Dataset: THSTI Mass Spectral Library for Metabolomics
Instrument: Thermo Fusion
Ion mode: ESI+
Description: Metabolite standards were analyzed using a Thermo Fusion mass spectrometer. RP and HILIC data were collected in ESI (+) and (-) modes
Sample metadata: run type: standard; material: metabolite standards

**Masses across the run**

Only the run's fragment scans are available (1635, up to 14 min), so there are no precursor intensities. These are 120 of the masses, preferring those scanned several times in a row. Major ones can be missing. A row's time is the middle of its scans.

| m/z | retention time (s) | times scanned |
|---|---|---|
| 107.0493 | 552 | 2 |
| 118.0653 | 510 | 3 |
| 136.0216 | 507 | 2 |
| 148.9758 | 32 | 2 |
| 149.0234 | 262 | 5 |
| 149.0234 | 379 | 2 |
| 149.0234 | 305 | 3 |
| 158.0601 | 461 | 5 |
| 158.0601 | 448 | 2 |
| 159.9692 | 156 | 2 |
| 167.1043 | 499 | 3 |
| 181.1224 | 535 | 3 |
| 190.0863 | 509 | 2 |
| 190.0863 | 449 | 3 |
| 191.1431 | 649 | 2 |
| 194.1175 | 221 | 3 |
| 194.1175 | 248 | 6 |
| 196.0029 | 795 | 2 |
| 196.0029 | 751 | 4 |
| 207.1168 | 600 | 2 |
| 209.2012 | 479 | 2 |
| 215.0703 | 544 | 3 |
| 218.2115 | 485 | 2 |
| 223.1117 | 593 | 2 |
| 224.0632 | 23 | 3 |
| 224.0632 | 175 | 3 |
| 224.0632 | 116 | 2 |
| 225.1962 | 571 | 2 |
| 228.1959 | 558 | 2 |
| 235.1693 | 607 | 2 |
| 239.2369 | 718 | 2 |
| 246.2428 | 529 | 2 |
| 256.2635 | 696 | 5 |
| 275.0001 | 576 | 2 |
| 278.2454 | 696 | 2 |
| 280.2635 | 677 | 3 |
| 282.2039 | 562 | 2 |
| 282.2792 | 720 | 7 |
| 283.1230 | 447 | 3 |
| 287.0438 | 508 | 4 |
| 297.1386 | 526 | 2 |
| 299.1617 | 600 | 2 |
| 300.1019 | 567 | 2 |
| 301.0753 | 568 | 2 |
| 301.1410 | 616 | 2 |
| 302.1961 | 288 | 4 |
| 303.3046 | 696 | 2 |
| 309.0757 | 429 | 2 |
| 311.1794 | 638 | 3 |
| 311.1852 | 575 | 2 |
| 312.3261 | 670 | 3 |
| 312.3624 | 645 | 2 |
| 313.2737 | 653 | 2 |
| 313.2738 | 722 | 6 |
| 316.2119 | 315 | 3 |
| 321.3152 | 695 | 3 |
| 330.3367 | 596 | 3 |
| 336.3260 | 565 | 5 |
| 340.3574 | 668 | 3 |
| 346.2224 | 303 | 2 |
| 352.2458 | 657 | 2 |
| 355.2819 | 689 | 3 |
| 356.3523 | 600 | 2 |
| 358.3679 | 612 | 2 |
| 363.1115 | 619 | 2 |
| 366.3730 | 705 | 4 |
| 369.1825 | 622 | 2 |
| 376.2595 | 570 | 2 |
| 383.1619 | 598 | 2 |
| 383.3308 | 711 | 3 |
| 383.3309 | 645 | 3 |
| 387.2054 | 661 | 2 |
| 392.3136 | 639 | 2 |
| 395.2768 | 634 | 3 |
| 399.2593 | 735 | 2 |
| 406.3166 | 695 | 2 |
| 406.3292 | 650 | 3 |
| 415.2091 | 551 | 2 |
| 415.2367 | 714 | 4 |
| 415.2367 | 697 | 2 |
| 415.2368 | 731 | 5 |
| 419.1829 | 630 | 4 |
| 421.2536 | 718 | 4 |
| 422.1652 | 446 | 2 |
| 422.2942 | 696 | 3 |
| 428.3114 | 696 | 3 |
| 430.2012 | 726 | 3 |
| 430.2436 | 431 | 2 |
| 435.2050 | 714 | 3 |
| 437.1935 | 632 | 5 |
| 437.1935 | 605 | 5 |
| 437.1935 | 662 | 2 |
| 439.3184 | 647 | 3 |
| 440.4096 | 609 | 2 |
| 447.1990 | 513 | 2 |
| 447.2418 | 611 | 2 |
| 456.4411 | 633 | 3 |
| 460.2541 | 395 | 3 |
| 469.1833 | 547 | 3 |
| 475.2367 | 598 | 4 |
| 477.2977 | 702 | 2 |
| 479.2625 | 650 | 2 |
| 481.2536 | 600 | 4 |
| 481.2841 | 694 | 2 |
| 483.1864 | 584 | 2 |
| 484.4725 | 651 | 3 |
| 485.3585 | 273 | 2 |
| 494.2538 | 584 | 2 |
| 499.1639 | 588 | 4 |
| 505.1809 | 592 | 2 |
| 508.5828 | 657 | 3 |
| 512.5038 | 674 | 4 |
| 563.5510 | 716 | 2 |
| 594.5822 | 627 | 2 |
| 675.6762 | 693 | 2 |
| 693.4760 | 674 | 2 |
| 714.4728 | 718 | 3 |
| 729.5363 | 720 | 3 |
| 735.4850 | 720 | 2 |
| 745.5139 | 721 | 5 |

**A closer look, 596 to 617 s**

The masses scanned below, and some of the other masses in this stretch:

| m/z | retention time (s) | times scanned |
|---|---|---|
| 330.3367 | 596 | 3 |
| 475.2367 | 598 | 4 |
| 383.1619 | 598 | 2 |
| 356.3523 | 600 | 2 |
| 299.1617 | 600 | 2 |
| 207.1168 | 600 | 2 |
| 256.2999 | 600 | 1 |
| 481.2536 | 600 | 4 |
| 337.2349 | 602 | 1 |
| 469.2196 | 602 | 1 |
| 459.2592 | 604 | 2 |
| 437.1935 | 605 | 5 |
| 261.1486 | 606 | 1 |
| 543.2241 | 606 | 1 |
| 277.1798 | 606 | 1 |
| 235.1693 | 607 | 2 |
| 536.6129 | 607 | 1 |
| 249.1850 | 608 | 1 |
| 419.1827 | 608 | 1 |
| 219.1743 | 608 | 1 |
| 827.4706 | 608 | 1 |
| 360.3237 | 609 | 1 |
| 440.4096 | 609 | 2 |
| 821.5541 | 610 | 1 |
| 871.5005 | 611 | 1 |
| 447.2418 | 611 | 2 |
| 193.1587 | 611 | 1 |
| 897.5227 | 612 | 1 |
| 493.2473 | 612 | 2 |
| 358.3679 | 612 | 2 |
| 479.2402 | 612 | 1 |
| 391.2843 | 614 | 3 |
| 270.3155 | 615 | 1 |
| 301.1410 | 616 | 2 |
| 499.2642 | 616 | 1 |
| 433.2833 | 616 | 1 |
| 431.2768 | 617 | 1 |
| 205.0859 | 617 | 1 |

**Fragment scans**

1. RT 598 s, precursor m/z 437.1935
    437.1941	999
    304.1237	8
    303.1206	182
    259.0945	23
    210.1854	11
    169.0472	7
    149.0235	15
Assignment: Likely formula C24H30O6 ([M+Na]+, ion C24H30NaO6+). Confidence 0.97.
Peaks: 149.0235 = C8H5O3+ | 259.0945 = C13H16NaO4+ | 303.1206 = C15H20NaO5+ | 437.1941 = C24H30NaO6+ precursor
Possible structures for C24H30O6 [M+Na]+ (probability): Dimethyldibenzylidene sorbitol, Cc1ccc(C2OC3COC(c4ccc(C)c(C)c4)OC3C(C(O)CO)O2)cc1C, p=23% | CCc1ccc(C2OC3COC(c4ccc(CC)cc4)OC3C(C(O)CO)O2)cc1, p=5% | Cc1ccc(C2OC3COC(c4ccc(C)cc4C)OC3C(C(O)CO)O2)c(C)c1, p=5% | Cc1ccc(C2OCC(C3OC(c4ccc(C)c(C)c4)OC3C(O)CO)O2)cc1C, p=4% | other, p=63%

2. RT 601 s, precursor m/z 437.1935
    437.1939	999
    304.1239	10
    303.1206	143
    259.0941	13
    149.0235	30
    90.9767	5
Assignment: [M+Na]+ of C24H30O6; probably Dimethyldibenzylidene sorbitol, Cc1ccc(C2OC3COC(c4ccc(C)c(C)c4)OC3C(C(O)CO)O2)cc1C or a near isomer. Confidence 0.82.
Peaks: 149.0235 = C8H5O3+ | 259.0941 = C13H16NaO4+ | 303.1206 = C15H20NaO5+ | 437.1939 = C24H30NaO6+ precursor
Possible structures for C24H30O6 [M+Na]+ (probability): Dimethyldibenzylidene sorbitol, Cc1ccc(C2OC3COC(c4ccc(C)c(C)c4)OC3C(C(O)CO)O2)cc1C, p=42% | CCc1ccc(C2OC3COC(c4ccc(CC)cc4)OC3C(C(O)CO)O2)cc1, p=16% | Cc1ccc(C2OC3COC(c4ccc(C)cc4C)OC3C(C(O)CO)O2)c(C)c1, p=3% | Cc1cc(C)cc(C2OC3COC(c4cc(C)cc(C)c4)OC3C(C(O)CO)O2)c1, p=3% | other, p=36%

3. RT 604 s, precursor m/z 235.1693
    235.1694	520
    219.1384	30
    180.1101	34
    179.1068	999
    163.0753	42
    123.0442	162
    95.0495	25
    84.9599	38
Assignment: Composition C15H23O2+; not identified further. Confidence 1.00.
Peaks: 123.0442 = C7H7O2+ | 163.0753 = C10H11O2+ | 179.1068 = C11H15O2+ | 235.1694 = C15H23O2+ precursor

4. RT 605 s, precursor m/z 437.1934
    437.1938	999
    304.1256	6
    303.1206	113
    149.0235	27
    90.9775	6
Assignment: [M+Na]+ of C24H30O6; probably Dimethyldibenzylidene sorbitol, Cc1ccc(C2OC3COC(c4ccc(C)c(C)c4)OC3C(C(O)CO)O2)cc1C or a near isomer. Confidence 0.82.
Peaks: 149.0235 = C8H5O3+ | 303.1206 = C15H20NaO5+ | 437.1938 = C24H30NaO6+ precursor
Possible structures for C24H30O6 [M+Na]+ (probability): Dimethyldibenzylidene sorbitol, Cc1ccc(C2OC3COC(c4ccc(C)c(C)c4)OC3C(C(O)CO)O2)cc1C, p=42% | CCc1ccc(C2OC3COC(c4ccc(CC)cc4)OC3C(C(O)CO)O2)cc1, p=16% | Cc1ccc(C2OC3COC(c4ccc(C)cc4C)OC3C(C(O)CO)O2)c(C)c1, p=4% | Cc1cc(C)cc(C2OC3COC(c4cc(C)cc(C)c4)OC3C(C(O)CO)O2)c1, p=3% | other, p=35%

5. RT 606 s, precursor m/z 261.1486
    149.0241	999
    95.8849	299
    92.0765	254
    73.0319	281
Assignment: Composition C16H21O3+; not identified further. Confidence 0.95. Likely class: Benzene and substituted derivatives.
Peaks: 149.0241 = C8H5O3+

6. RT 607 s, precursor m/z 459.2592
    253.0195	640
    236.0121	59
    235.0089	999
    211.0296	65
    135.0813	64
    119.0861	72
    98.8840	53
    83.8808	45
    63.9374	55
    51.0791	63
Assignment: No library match. No confident formula. Fragments with one fitting formula: 135.0813 C9H11O+, 119.0861 C9H11+.

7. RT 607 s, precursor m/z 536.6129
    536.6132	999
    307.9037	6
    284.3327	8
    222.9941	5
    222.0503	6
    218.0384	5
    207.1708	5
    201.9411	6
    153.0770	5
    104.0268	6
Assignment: Ion formula probably C37H78N+.

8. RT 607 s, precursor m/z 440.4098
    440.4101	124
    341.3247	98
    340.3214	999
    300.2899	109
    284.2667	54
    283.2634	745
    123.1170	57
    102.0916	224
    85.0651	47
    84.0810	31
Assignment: Likely formula C27H53NO3 ([M+H]+, ion C27H54NO3+). Confidence 0.97. Likely class: Fatty Acyls.
Peaks: 85.0651 = C5H9O+ | 102.0916 = C5H12NO+ | 123.1170 = C9H15+ | 283.2634 = C18H35O2+ | 300.2899 = C18H38NO2+ | 340.3214 = C21H42NO2+ | 440.4101 = C27H54NO3+ precursor
Possible structures for C27H53NO3 [M+H]+ (probability): CCCCCCCCCCCCCCCC(=O)OCCN1C(C)(C)CC(O)CC1(C)C (in silico), p=20% | other, p=80%

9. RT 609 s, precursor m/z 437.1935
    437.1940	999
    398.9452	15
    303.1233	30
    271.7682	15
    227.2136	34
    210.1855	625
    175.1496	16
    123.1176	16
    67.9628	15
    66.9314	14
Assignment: Composition C24H30NaO6+; not identified further. A better scan would help confirm this.

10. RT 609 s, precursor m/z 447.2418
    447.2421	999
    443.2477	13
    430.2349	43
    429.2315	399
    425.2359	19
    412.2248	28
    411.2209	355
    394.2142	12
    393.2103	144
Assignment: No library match. No confident formula. Losses from the precursor: H2O to 429.2315, 2 H2O to 411.2209, 3 H2O to 393.2103.

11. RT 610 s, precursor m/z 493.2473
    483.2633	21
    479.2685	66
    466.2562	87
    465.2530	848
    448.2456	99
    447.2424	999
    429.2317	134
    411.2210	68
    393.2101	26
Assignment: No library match. Ranked ion formulas (unconfirmed): C24H37N4O5S+ 0.14. Losses from the precursor: CO to 465.2530, CH2O2 to 447.2424, CH2O2 + H2O to 429.2317.

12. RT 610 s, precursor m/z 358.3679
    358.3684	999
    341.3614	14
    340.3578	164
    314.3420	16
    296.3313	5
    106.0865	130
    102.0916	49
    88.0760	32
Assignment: Composition C22H48NO2+; not identified further. Confidence 1.00.
Peaks: 314.3420 = C20H44NO+ | 340.3578 = C22H46NO+ | 358.3684 = C22H48NO2+ precursor

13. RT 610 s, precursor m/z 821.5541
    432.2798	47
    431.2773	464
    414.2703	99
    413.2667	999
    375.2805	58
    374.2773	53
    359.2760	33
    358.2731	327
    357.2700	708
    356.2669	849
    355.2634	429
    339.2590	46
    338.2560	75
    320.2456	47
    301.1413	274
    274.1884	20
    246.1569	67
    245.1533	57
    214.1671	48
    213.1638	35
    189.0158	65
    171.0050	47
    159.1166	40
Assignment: Ion formula probably C48H78NaO9+. Confidence 0.58.
Peaks: 159.1166 = C12H15+ | 189.0158 = C8H6NaO4+ | 245.1533 = C16H21O2+ | 301.1413 = C16H22NaO4+ | 355.2634 = C24H35O2+ | 413.2667 = C24H38NaO4+ | 431.2773 = C24H40NaO5+
Possible structures for C48H78O9 [M+Na]+ (probability): CC(CCC(=O)OC1CCC2(C)C(C1)CC(O)C1C2CC(O)C2(C)C(C(C)CCC(=O)O)CCC12)C1CCC2C3C(O)CC4CC(O)CCC4(C)C3CC(O)C12C, p=19% | other, p=81%

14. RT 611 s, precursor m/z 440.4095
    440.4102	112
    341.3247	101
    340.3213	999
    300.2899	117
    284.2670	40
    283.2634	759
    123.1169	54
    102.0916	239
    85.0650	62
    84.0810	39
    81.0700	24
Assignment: Likely formula C27H53NO3 ([M+H]+, ion C27H54NO3+). Confidence 0.97. Likely class: Fatty Acyls.
Peaks: 85.0650 = C5H9O+ | 102.0916 = C5H12NO+ | 123.1169 = C9H15+ | 283.2634 = C18H35O2+ | 300.2899 = C18H38NO2+ | 340.3213 = C21H42NO2+ | 440.4102 = C27H54NO3+ precursor
Possible structures for C27H53NO3 [M+H]+ (probability): CCCCCCCCCCCCCCCC(=O)OCCN1C(C)(C)CC(O)CC1(C)C (in silico), p=20% | other, p=80%

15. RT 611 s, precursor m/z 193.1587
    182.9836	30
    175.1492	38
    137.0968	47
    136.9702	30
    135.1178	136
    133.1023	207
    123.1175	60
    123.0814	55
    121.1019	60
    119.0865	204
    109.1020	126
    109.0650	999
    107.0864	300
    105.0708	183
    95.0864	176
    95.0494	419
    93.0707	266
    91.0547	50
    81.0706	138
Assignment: Composition C13H21O+; not identified further. Confidence 1.00.
Peaks: 81.0706 = C6H9+ | 91.0547 = C7H7+ | 93.0707 = C7H9+ | 95.0494 = C6H7O+ | 95.0864 = C7H11+ | 105.0708 = C8H9+ | 107.0864 = C8H11+ | 109.0650 = C7H9O+ | 109.1020 = C8H13+ | 119.0865 = C9H11+ | 121.1019 = C9H13+ | 123.0814 = C8H11O+ | 123.1175 = C9H15+ | 133.1023 = C10H13+ | 135.1178 = C10H15+ | 137.0968 = C9H13O+
Possible structures for C13H20O [M+H]+ (probability): Ionone, CC(=O)C=CC1C(C)=CCCC1(C)C, p=39% | pseudoionone, CC(=O)C=CC=C(C)CCC=C(C)C, p=10% | 7-methyl-4-propan-2-yl-1,3,3a,4,5,7a-hexahydroinden-2-one, CC1=CCC(C(C)C)C2CC(=O)CC12, p=4% | other, p=47%

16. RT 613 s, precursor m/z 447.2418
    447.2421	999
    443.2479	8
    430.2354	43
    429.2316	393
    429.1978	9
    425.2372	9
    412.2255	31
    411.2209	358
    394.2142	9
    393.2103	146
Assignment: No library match. No confident formula. Losses from the precursor: H2O to 429.2316, 2 H2O to 411.2209, 3 H2O to 393.2103.

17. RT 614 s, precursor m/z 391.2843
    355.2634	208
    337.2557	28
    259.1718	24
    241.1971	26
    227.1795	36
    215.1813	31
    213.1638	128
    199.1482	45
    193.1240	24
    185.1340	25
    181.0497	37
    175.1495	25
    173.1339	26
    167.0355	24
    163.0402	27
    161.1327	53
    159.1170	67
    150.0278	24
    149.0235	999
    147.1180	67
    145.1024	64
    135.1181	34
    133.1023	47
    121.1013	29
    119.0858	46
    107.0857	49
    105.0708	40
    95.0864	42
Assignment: Composition C24H39O4+; not identified further. Confidence 0.99. Likely class: Steroids and steroid derivatives.
Peaks: 95.0864 = C7H11+ | 107.0857 = C8H11+ | 119.0858 = C9H11+ | 133.1023 = C10H13+ | 145.1024 = C11H13+ | 147.1180 = C11H15+ | 149.0235 = C8H5O3+ | 159.1170 = C12H15+ | 161.1327 = C12H17+ | 199.1482 = C15H19+ | 213.1638 = C16H21+ | 355.2634 = C24H35O2+

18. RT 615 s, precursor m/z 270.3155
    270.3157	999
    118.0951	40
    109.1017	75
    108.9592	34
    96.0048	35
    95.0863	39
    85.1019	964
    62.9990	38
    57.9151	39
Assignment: Composition C18H40N+; not identified further. Confidence 1.00.
Peaks: 85.1019 = C6H13+ | 270.3157 = C18H40N+ precursor

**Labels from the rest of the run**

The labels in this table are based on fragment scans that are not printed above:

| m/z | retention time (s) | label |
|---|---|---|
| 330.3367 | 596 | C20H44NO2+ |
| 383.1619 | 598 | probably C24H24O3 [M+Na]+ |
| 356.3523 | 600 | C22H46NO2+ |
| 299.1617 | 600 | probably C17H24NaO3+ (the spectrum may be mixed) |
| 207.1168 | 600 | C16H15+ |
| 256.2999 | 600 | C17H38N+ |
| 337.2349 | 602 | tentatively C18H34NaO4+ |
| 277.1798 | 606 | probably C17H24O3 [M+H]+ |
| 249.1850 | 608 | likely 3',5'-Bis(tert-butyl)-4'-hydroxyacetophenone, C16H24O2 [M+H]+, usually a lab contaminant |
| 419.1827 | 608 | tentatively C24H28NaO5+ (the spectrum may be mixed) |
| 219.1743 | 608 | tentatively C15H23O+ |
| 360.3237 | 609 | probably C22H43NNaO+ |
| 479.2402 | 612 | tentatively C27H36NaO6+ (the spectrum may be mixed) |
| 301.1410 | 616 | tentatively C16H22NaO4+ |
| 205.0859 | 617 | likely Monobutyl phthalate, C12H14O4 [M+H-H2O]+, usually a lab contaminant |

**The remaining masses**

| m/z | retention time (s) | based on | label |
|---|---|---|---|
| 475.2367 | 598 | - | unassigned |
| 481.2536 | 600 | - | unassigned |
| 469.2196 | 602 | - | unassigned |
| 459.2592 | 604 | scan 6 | unassigned |
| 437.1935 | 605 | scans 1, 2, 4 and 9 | likely Dimethyldibenzylidene sorbitol or an isomer, C24H30O6 [M+Na]+ |
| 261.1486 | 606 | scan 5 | C16H21O3+ |
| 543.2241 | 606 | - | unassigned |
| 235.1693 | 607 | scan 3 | C15H23O2+ |
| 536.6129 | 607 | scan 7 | tentatively C37H78N+ |
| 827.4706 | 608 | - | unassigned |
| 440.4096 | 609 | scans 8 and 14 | probably C27H53NO3 [M+H]+ |
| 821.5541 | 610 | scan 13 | tentatively C48H78NaO9+ |
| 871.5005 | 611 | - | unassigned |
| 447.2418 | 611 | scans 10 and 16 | unassigned |
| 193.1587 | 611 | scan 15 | C13H21O+ |
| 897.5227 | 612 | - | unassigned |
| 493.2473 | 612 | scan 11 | unassigned |
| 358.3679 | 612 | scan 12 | C22H48NO2+ |
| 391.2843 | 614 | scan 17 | C24H39O4+ |
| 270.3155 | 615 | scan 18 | C18H40N+ |
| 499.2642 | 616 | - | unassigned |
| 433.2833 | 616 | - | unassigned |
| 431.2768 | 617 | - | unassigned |